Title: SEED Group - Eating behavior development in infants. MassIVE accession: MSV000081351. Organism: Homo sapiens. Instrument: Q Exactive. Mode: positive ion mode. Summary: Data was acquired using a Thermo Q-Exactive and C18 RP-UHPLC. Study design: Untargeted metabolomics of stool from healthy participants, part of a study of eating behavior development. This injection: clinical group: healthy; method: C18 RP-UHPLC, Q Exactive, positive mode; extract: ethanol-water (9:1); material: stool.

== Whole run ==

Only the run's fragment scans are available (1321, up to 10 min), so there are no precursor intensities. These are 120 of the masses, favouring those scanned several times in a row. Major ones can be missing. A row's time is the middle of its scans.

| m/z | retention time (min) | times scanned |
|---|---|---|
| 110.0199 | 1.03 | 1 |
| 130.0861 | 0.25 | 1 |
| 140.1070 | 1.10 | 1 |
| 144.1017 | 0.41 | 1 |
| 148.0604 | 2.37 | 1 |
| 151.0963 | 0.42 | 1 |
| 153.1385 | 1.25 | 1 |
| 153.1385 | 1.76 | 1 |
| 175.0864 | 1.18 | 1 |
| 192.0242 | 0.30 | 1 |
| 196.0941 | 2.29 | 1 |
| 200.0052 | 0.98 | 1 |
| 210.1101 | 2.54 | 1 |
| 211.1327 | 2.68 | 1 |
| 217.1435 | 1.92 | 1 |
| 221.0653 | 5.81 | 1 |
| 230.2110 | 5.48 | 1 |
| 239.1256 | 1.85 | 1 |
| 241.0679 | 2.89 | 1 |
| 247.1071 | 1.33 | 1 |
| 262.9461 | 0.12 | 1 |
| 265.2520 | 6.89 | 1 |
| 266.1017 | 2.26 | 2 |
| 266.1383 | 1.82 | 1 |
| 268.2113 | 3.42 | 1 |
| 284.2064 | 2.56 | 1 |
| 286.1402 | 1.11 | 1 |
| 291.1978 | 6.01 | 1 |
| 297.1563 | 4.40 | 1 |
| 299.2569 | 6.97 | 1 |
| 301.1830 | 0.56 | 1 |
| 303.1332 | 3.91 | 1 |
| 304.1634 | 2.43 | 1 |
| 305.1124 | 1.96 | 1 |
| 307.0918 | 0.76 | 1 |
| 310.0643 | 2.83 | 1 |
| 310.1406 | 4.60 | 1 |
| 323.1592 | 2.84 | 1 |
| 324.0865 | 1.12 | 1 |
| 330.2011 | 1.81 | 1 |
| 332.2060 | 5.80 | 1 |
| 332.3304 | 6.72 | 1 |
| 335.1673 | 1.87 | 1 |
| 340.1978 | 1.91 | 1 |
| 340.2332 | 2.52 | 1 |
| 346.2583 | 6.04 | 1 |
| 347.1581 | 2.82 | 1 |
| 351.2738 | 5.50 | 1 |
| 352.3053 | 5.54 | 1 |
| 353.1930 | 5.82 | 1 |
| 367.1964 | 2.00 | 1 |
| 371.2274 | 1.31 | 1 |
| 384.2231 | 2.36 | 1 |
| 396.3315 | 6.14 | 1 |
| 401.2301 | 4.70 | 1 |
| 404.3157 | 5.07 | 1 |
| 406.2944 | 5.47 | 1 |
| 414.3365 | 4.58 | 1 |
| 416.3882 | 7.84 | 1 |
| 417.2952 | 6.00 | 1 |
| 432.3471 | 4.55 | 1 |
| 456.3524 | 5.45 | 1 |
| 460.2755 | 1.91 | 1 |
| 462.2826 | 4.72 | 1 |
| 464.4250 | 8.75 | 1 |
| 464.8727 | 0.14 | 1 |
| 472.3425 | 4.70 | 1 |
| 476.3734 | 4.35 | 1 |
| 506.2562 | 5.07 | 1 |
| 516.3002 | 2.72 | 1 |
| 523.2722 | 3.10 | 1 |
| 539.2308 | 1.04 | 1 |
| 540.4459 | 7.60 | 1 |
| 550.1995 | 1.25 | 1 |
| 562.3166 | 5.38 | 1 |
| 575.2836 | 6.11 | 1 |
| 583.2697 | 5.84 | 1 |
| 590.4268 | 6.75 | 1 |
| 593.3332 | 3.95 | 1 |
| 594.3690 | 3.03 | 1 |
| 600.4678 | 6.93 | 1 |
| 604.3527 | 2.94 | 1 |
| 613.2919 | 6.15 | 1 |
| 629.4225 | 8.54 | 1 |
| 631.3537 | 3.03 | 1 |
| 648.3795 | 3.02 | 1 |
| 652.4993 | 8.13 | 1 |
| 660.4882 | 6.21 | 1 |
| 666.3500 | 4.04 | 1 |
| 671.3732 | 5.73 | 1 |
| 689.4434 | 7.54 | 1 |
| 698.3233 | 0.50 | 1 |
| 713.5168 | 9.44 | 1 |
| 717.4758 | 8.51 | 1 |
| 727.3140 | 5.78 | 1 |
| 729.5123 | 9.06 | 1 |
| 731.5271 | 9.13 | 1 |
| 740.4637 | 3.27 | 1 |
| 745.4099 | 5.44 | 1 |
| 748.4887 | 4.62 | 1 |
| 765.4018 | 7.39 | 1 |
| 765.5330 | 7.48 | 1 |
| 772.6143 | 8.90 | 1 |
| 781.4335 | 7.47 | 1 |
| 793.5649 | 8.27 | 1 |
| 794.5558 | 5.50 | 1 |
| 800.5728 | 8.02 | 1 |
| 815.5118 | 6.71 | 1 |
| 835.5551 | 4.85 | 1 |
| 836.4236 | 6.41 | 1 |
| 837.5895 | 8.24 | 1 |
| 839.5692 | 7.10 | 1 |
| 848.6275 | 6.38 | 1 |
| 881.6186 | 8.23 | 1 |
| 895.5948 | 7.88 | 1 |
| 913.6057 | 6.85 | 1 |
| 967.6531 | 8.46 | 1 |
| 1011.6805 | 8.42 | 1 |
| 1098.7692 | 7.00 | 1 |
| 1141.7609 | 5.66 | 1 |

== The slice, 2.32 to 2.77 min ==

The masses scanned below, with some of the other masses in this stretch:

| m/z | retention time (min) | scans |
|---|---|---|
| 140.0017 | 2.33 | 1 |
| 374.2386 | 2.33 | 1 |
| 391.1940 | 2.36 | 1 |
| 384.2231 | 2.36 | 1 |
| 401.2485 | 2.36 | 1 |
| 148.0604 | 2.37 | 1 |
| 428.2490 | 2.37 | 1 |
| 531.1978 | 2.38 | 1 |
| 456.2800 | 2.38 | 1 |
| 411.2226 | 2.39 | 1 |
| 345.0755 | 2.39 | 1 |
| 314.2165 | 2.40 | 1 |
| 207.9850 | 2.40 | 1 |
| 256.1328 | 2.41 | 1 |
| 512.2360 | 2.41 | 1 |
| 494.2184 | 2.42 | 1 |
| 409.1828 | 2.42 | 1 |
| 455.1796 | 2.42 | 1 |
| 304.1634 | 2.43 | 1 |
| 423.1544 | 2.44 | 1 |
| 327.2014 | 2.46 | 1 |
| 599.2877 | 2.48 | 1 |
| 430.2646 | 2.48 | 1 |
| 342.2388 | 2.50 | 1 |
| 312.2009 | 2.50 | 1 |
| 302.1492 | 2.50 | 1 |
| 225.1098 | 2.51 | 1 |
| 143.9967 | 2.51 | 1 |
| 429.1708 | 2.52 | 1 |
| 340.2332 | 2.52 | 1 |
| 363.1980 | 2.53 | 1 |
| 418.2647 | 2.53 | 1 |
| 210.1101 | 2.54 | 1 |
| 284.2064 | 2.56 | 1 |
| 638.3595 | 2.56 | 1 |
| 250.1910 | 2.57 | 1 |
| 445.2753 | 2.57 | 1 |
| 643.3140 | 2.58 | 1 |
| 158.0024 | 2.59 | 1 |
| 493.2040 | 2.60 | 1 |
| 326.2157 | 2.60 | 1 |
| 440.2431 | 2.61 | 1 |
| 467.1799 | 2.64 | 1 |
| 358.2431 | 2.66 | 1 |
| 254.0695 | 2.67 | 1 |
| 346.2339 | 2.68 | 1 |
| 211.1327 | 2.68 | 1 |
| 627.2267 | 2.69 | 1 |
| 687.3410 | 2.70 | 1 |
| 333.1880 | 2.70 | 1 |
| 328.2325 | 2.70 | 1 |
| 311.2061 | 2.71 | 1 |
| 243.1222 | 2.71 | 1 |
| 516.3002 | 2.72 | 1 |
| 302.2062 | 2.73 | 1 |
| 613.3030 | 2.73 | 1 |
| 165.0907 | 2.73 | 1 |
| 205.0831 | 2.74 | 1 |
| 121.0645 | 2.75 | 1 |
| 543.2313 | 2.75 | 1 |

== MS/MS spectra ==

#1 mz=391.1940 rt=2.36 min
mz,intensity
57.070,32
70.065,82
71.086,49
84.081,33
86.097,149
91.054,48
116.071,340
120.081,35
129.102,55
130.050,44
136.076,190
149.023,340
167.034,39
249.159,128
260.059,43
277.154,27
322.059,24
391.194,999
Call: Small ions: 136.076 C8H10NO+, 130.050 C5H8NO3+, 129.102 C6H13N2O+, 120.081 C8H10N+, 116.071 C5H10NO2+, 91.054 C7H7+, 86.097 C5H12N+, 84.081 C5H10N+, 71.086 C5H11+, 70.065 C4H8N+, 57.070 C4H9+.

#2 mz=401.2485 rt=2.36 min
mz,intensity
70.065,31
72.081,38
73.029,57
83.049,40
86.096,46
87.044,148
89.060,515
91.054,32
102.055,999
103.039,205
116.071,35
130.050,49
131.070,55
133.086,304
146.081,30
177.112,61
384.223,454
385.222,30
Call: Precursor loses NH3 to 384.223. Small ions: 131.070 C6H11O3+, 103.039 C4H7O3+, 102.055 C4H8NO2+, 89.060 C4H9O2+, 87.044 C4H7O2+, 73.029 C3H5O2+. Ranked ion formulas (unconfirmed): C16H37N2O9+, score 0.43.

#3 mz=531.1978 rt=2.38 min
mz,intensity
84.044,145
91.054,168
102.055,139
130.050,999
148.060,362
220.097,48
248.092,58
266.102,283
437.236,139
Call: Tentative composition C26H31N2O10+. Another ion of the same compound would help confirm this.
Peaks: 84.044 C4H6NO+ | 91.054 C7H7+ | 102.055 C4H8NO2+ | 130.050 C5H8NO3+ | 148.060 C5H10NO4+ | 220.097 C12H14NO3+ | 248.092 C13H14NO4+ | 266.102 C13H16NO5+

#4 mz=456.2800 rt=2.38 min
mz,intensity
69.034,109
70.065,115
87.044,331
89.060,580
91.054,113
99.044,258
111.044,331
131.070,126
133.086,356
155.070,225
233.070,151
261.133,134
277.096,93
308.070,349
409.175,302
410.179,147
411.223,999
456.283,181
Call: Tentative composition C20H42NO10+. Another ion of the same compound would help confirm this.
Peaks: 69.034 C4H5O+ | 70.065 C4H8N+ | 87.044 C4H7O2+ | 89.060 C4H9O2+ | 91.054 C7H7+ | 99.044 C5H7O2+ | 111.044 C6H7O2+ | 131.070 C6H11O3+ | 155.070 C8H11O3+ | 411.223 C18H35O10+ (C2H7N lost) | 456.283 C20H42NO10+ (precursor)

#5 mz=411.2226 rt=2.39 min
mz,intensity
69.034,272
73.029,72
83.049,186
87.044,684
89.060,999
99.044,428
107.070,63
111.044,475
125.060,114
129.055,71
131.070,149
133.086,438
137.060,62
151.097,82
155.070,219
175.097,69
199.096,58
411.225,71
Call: C18H35O10+; most likely C18H34O10 as [M+H]+. No structure assigned.
Peaks: 69.034 C4H5O+ | 73.029 C3H5O2+ | 83.049 C5H7O+ | 87.044 C4H7O2+ | 89.060 C4H9O2+ | 99.044 C5H7O2+ | 107.070 C4H11O3+ | 111.044 C6H7O2+ | 125.060 C7H9O2+ | 129.055 C6H9O3+ | 131.070 C6H11O3+ | 137.060 C8H9O2+ | 151.097 C6H15O4+ | 155.070 C8H11O3+ | 175.097 C8H15O4+ | 199.096 C10H15O4+ | 411.225 C18H35O10+ (precursor)
Structure candidates for C18H34O10 [M+H]+, most likely first: OCCOCCOCCOC1COC2C(OCCOCCOCCO)COC12 (in silico) (0.10) | other (0.90)

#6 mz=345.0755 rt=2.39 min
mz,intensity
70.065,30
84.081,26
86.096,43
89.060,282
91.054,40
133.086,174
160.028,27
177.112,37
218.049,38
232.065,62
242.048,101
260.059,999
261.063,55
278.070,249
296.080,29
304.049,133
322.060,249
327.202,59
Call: Small ions: 89.060 C4H9O2+.

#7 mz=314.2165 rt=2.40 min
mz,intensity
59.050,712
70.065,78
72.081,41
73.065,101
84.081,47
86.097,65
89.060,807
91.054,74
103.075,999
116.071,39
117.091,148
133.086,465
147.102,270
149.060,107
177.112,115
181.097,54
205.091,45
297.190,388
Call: Likely hexaethylene glycol monomethyl ether, COCCOCCOCCOCCOCCOCCO (C13H28O7, [M+NH4]+). Class: Organooxygen compounds.
Peaks: 59.050 C3H7O+ | 73.065 C4H9O+ | 89.060 C4H9O2+ | 91.054 C7H7+ | 103.075 C5H11O2+ from *CCOCCOC | 117.091 C6H13O2+ | 147.102 C7H15O3+ from *CCOCCOCCOC | 149.060 C9H9O2+ | 297.190 C13H29O7+ (NH3 lost)
Structure candidates for C13H28O7 [M+NH4]+, most likely first: hexaethylene glycol monomethyl ether, COCCOCCOCCOCCOCCOCCO (0.77) | other (0.23)

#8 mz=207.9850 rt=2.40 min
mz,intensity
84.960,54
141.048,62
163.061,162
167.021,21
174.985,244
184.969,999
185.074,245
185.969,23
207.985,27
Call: Likely inorganic or metal-containing ion.

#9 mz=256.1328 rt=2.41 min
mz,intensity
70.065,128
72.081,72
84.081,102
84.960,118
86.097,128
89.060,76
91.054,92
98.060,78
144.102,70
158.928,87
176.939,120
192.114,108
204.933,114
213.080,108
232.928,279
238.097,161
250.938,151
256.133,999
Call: Tentative composition C16H18NO2+.

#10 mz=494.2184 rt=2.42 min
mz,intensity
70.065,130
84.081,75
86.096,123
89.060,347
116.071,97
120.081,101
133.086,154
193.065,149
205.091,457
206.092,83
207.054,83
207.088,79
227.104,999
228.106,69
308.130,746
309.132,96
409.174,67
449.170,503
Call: Small ions: 120.081 C8H10N+, 116.071 C5H10NO2+, 89.060 C4H9O2+, 86.096 C5H12N+, 84.081 C5H10N+, 70.065 C4H8N+.

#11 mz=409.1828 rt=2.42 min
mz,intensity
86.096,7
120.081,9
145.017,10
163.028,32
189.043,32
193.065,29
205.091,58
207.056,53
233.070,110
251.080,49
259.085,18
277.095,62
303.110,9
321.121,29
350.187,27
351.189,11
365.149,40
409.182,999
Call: Small ions: 120.081 C8H10N+, 86.096 C5H12N+.

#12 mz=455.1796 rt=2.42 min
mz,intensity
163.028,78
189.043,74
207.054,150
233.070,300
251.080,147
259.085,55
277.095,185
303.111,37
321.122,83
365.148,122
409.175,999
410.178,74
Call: Likely metal adduct ion.

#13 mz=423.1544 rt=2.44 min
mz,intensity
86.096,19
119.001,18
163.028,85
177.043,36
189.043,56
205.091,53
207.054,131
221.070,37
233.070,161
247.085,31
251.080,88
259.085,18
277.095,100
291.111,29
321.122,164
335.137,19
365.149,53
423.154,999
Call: Likely metal adduct ion.

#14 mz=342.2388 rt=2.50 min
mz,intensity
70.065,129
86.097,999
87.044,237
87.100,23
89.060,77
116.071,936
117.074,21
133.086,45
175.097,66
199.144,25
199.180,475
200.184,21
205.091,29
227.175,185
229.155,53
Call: [M+H]+ of C17H31N3O4; a weak lead is Ile-Ile-Pro, CCC(C)C(N)C(=O)NC(C(=O)N1CCCC1C(=O)O)C(C)CC or something close to it. Class: Carboxylic acids and derivatives.
Peaks: 70.065 C4H8N+ | 86.097 C5H12N+ | 87.044 C4H7O2+ | 116.071 C5H10NO2+ | 175.097 C8H15O4+ (C9H17N3 lost) | 199.180 C11H23N2O+ (C6H9NO3 lost) | 227.175 C12H23N2O2+ (C5H9NO2 lost) | 229.155 C11H21N2O3+ (C6H11NO lost)
Structure candidates for C17H31N3O4 [M+H]+, most likely first: Ile-Ile-Pro, CCC(C)C(N)C(=O)NC(C(=O)N1CCCC1C(=O)O)C(C)CC (0.25) | Ile-Leu-Pro, CCC(C)C(N)C(=O)NC(CC(C)C)C(=O)N1CCCC1C(=O)O (0.08) | Leu-Ile-Pro, CCC(C)C(NC(=O)C(N)CC(C)C)C(=O)N1CCCC1C(=O)O (0.05) | Leu-Leu-Pro, CC(C)CC(N)C(=O)NC(CC(C)C)C(=O)N1CCCC1C(=O)O (0.05) | other (0.57)

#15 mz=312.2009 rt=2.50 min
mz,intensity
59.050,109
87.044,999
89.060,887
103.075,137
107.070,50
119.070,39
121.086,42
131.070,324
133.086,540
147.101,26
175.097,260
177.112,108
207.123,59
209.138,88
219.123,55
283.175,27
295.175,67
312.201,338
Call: C13H30NO7+; most likely C13H26O7 as [M+NH4]+. No structure assigned.
Peaks: 59.050 C3H7O+ | 87.044 C4H7O2+ | 89.060 C4H9O2+ | 103.075 C5H11O2+ | 107.070 C4H11O3+ | 121.086 C5H13O3+ (C8H17NO4 lost) | 131.070 C6H11O3+ | 177.112 C8H17O4+ (C5H13NO3 lost) | 207.123 C9H19O5+ (C4H11NO2 lost) | 209.138 C9H21O5+ (C4H9NO2 lost) | 219.123 C10H19O5+ | 295.175 C13H27O7+ (NH3 lost) | 312.201 C13H30NO7+ (precursor)
Structure candidates for C13H26O7 [M+NH4]+, most likely first: COCCOCCOCCOCCOCCC(=O)OC (0.29) | OCCOCCOCCOCCOCCOCC1CO1 (0.04) | COCCOCCOCCOCCOCCOCC=O (0.04) | other (0.63)

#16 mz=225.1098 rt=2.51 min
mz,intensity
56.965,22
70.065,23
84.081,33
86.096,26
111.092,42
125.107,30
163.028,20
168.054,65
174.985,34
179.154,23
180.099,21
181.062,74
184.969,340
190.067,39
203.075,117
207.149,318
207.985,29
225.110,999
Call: Small ions: 86.096 C5H12N+, 84.081 C5H10N+, 70.065 C4H8N+.

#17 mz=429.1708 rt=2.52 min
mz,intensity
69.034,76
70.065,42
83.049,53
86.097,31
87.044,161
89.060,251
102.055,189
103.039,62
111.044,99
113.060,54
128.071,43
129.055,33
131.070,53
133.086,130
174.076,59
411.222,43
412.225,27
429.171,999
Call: Small ions: 131.070 C6H11O3+, 129.055 C6H9O3+, 128.071 C6H10NO2+, 111.044 C6H7O2+, 103.039 C4H7O3+, 102.055 C4H8NO2+, 89.060 C4H9O2+, 87.044 C4H7O2+, 86.097 C5H12N+, 83.049 C5H7O+, 70.065 C4H8N+, 69.034 C4H5O+. Ranked ion formulas (unconfirmed): C15H29N2O12+, score 0.44.

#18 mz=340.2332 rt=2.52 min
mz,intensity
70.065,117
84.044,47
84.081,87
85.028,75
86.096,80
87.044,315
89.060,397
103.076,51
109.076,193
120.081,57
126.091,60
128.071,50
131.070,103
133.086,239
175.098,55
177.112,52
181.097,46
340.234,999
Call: Tentative composition C15H34NO7+. Another ion of the same compound would help confirm this.
Peaks: 70.065 C4H8N+ | 84.044 C4H6NO+ | 84.081 C5H10N+ | 85.028 C4H5O2+ | 86.096 C5H12N+ | 87.044 C4H7O2+ | 89.060 C4H9O2+ | 103.076 C5H11O2+ | 120.081 C8H10N+ | 126.091 C7H12NO+ | 128.071 C6H10NO2+ | 131.070 C6H11O3+ | 177.112 C8H17O4+ (C7H17NO3 lost) | 340.234 C15H34NO7+ (precursor)

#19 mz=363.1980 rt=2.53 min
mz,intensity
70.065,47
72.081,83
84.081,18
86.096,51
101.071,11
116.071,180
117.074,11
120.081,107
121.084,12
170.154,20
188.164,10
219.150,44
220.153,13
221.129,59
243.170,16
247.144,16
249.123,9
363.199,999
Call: Small ions: 120.081 C8H10N+, 116.071 C5H10NO2+, 101.071 C4H9N2O+, 86.096 C5H12N+, 84.081 C5H10N+, 72.081 C4H10N+, 70.065 C4H8N+. Ranked ion formulas (unconfirmed): C13H27N6O6+, score 0.17.

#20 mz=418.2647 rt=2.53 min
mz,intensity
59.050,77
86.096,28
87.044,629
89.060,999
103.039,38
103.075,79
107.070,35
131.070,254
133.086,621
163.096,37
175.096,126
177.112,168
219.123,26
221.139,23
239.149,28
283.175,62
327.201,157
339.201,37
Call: C17H40NO10+; most likely C17H36O10 as [M+NH4]+. No structure assigned.
Peaks: 59.050 C3H7O+ | 87.044 C4H7O2+ | 89.060 C4H9O2+ | 103.075 C5H11O2+ | 131.070 C6H11O3+ | 175.096 C8H15O4+ | 177.112 C8H17O4+ | 283.175 C12H27O7+ (C5H13NO3 lost) | 327.201 C14H31O8+ (C3H9NO2 lost)

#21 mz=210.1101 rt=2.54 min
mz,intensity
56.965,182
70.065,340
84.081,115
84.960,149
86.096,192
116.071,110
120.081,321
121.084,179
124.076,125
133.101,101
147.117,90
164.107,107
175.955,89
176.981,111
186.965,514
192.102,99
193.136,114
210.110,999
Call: The ion is C9H17NNaO3+. Another ion of the same compound would help confirm this.

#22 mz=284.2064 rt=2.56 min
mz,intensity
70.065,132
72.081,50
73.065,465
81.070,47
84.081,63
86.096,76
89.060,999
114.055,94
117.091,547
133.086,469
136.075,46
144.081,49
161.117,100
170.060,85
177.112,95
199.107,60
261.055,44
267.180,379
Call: Tentatively 3,6,9,12,15-Pentaoxaheptadecan-1-ol, CCOCCOCCOCCOCCOCCO (C12H26O6, [M+NH4]+).
Peaks: 73.065 C4H9O+ | 81.070 C6H9+ | 89.060 C4H9O2+ | 117.091 C6H13O2+ | 267.180 C12H27O6+ (NH3 lost)
Structure candidates for C12H26O6 [M+NH4]+, most likely first: 3,6,9,12,15-Pentaoxaheptadecan-1-ol, CCOCCOCCOCCOCCOCCO (0.59) | other (0.41)

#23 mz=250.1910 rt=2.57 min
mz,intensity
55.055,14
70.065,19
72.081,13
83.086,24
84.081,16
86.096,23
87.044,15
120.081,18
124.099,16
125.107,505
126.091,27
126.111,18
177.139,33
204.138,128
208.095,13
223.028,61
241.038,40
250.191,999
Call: C14H24N3O+; most likely C14H23N3O as [M+H]+. No structure assigned.
Peaks: 83.086 C6H11+ (C8H13N3O lost) | 86.096 C5H12N+ (C9H12N2O lost) | 125.107 C7H13N2+ (C7H11NO lost) | 126.091 C7H12NO+ (C7H12N2 lost) | 177.139 C11H17N2+ (C3H7NO lost) | 204.138 C13H18NO+ (CH6N2 lost) | 250.191 C14H24N3O+ (precursor)
Structure candidates for C14H23N3O [M+H]+, most likely first: C#CC1CCC(CN)N1C(=O)C(N)C1CCCC1 (0.10) | other (0.90)

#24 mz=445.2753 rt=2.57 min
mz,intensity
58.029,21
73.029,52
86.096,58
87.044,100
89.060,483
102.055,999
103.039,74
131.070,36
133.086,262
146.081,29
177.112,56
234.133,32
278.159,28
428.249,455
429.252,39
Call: Tentative composition C18H41N2O10+. Another ion of the same compound would help confirm this.
Peaks: 73.029 C3H5O2+ | 86.096 C5H12N+ | 87.044 C4H7O2+ | 89.060 C4H9O2+ | 102.055 C4H8NO2+ | 103.039 C4H7O3+ | 177.112 C8H17O4+ | 428.249 C18H38NO10+ (NH3 lost)

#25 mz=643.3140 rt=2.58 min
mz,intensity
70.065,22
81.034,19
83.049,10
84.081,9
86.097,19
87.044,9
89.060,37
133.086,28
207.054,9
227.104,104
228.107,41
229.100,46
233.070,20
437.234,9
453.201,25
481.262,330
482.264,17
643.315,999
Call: Tentative composition C26H52NaO16+.
Peaks: 81.034 C5H5O+ | 89.060 C4H9O2+ | 229.100 C18H13+ | 481.262 C20H42NaO11+ (C6H10O5 lost) | 643.315 C26H52NaO16+ (precursor)
Structure candidates for C26H52O16 [M+Na]+, most likely first: OCCOCCOCCOCCOCCOCCOCCOCCOCCOCCOC1OC(CO)C(O)C(O)C1O (in silico) (0.14) | other (0.86)

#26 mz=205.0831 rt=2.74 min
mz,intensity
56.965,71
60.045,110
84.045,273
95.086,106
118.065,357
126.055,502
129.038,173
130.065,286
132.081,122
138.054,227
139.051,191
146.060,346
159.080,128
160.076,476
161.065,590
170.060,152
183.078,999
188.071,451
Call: Small ions: 132.081 C9H10N+, 130.065 C9H8N+, 126.055 C6H8NO2+, 95.086 C7H11+, 84.045 C4H6NO+, 60.045 C2H6NO+.

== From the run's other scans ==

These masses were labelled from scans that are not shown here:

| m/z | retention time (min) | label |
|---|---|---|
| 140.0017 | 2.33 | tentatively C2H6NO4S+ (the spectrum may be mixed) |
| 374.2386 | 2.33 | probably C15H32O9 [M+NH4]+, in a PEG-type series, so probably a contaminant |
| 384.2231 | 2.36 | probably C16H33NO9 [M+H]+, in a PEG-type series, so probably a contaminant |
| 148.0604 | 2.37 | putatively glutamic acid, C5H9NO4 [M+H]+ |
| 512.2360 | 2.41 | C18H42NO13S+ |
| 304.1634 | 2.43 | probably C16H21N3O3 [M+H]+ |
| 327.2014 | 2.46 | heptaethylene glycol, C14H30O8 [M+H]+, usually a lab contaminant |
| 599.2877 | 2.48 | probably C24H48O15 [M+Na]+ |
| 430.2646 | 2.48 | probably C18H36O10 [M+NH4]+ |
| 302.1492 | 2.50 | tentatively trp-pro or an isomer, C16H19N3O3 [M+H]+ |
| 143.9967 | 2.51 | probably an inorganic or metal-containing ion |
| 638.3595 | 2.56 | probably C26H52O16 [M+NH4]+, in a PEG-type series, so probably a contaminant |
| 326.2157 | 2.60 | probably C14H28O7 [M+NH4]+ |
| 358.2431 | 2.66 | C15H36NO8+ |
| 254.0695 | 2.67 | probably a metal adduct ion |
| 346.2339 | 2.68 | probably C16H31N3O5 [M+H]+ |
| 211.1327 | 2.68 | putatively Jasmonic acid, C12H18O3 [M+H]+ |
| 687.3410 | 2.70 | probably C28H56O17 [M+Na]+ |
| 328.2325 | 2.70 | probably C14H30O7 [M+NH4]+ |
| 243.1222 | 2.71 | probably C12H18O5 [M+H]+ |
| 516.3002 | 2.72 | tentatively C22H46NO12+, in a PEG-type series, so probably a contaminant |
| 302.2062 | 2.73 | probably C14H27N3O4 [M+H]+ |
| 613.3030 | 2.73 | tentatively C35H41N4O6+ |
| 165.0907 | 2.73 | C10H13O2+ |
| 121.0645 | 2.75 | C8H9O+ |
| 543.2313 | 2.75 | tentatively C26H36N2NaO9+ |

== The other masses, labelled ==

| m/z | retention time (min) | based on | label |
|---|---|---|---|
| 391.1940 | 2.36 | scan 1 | unknown |
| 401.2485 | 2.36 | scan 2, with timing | probably [M+NH4]+ of the molecule that gives 384.2231 (C16H33NO9), in a PEG-type series, so probably a contaminant |
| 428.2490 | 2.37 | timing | probably [M+NH4]+ of the molecule that gives 411.2226 (C18H34O10), in a PEG-type series, so probably a contaminant |
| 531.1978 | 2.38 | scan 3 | tentatively C26H31N2O10+ |
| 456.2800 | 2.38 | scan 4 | tentatively C20H42NO10+ |
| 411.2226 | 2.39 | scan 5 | probably C18H34O10 [M+H]+, in a PEG-type series, so probably a contaminant |
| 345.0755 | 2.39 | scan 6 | unknown |
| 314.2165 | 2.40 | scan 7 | likely hexaethylene glycol monomethyl ether, C13H28O7 [M+NH4]+, usually a lab contaminant |
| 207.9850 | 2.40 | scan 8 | probably an inorganic or metal-containing ion |
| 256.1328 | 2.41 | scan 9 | tentatively C16H18NO2+ |
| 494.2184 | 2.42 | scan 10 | unknown |
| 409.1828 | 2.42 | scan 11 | unknown |
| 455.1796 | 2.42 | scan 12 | probably a metal adduct ion |
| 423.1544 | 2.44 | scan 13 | probably a metal adduct ion |
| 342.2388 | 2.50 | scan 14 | tentatively Ile-Ile-Pro or an isomer, C17H31N3O4 [M+H]+ |
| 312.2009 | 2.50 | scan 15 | probably C13H26O7 [M+NH4]+ |
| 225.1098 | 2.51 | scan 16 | unknown |
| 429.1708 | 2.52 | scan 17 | unknown |
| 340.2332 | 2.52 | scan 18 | tentatively C15H34NO7+ |
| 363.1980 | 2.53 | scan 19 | unknown |
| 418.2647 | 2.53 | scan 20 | probably C17H36O10 [M+NH4]+, in a PEG-type series, so probably a contaminant |
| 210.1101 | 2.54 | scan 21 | probably C9H17NNaO3+ |
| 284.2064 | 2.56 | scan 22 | tentatively 3,6,9,12,15-Pentaoxaheptadecan-1-ol, C12H26O6 [M+NH4]+, usually a lab contaminant |
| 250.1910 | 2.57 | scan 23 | probably C14H23N3O [M+H]+ |
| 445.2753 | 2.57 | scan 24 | tentatively C18H41N2O10+ |
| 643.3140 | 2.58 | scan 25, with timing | probably [M+Na]+ of the molecule that gives 638.3595 (C26H52O16), in a PEG-type series, so probably a contaminant |
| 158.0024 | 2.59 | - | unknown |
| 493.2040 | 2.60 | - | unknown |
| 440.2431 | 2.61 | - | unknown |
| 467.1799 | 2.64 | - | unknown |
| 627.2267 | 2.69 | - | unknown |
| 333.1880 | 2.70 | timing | probably [M+Na]+ of the molecule that gives 328.2325 (C14H30O7) |
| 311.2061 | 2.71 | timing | probably [M+H]+ of the molecule that gives 328.2325 (C14H30O7) |
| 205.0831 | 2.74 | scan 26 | unknown |

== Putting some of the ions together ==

- At 2.36 min, 2 masses probably come from one molecule, C16H33NO9, in a PEG-type series, so probably a contaminant: 384.2231 [M+H]+ and 401.2485 [M+NH4]+.
- At 2.39 min, 2 masses probably come from one molecule, C18H34O10, in a PEG-type series, so probably a contaminant: 411.2226 [M+H]+ and 428.2490 [M+NH4]+.
- At 2.56 min, 2 masses probably come from one molecule, C26H52O16, in a PEG-type series, so probably a contaminant: 638.3595 [M+NH4]+ and 643.3140 [M+Na]+.
- At 2.70 min, 3 masses probably come from one molecule, C14H30O7: 328.2325 [M+NH4]+, 311.2061 [M+H]+ and 333.1880 [M+Na]+.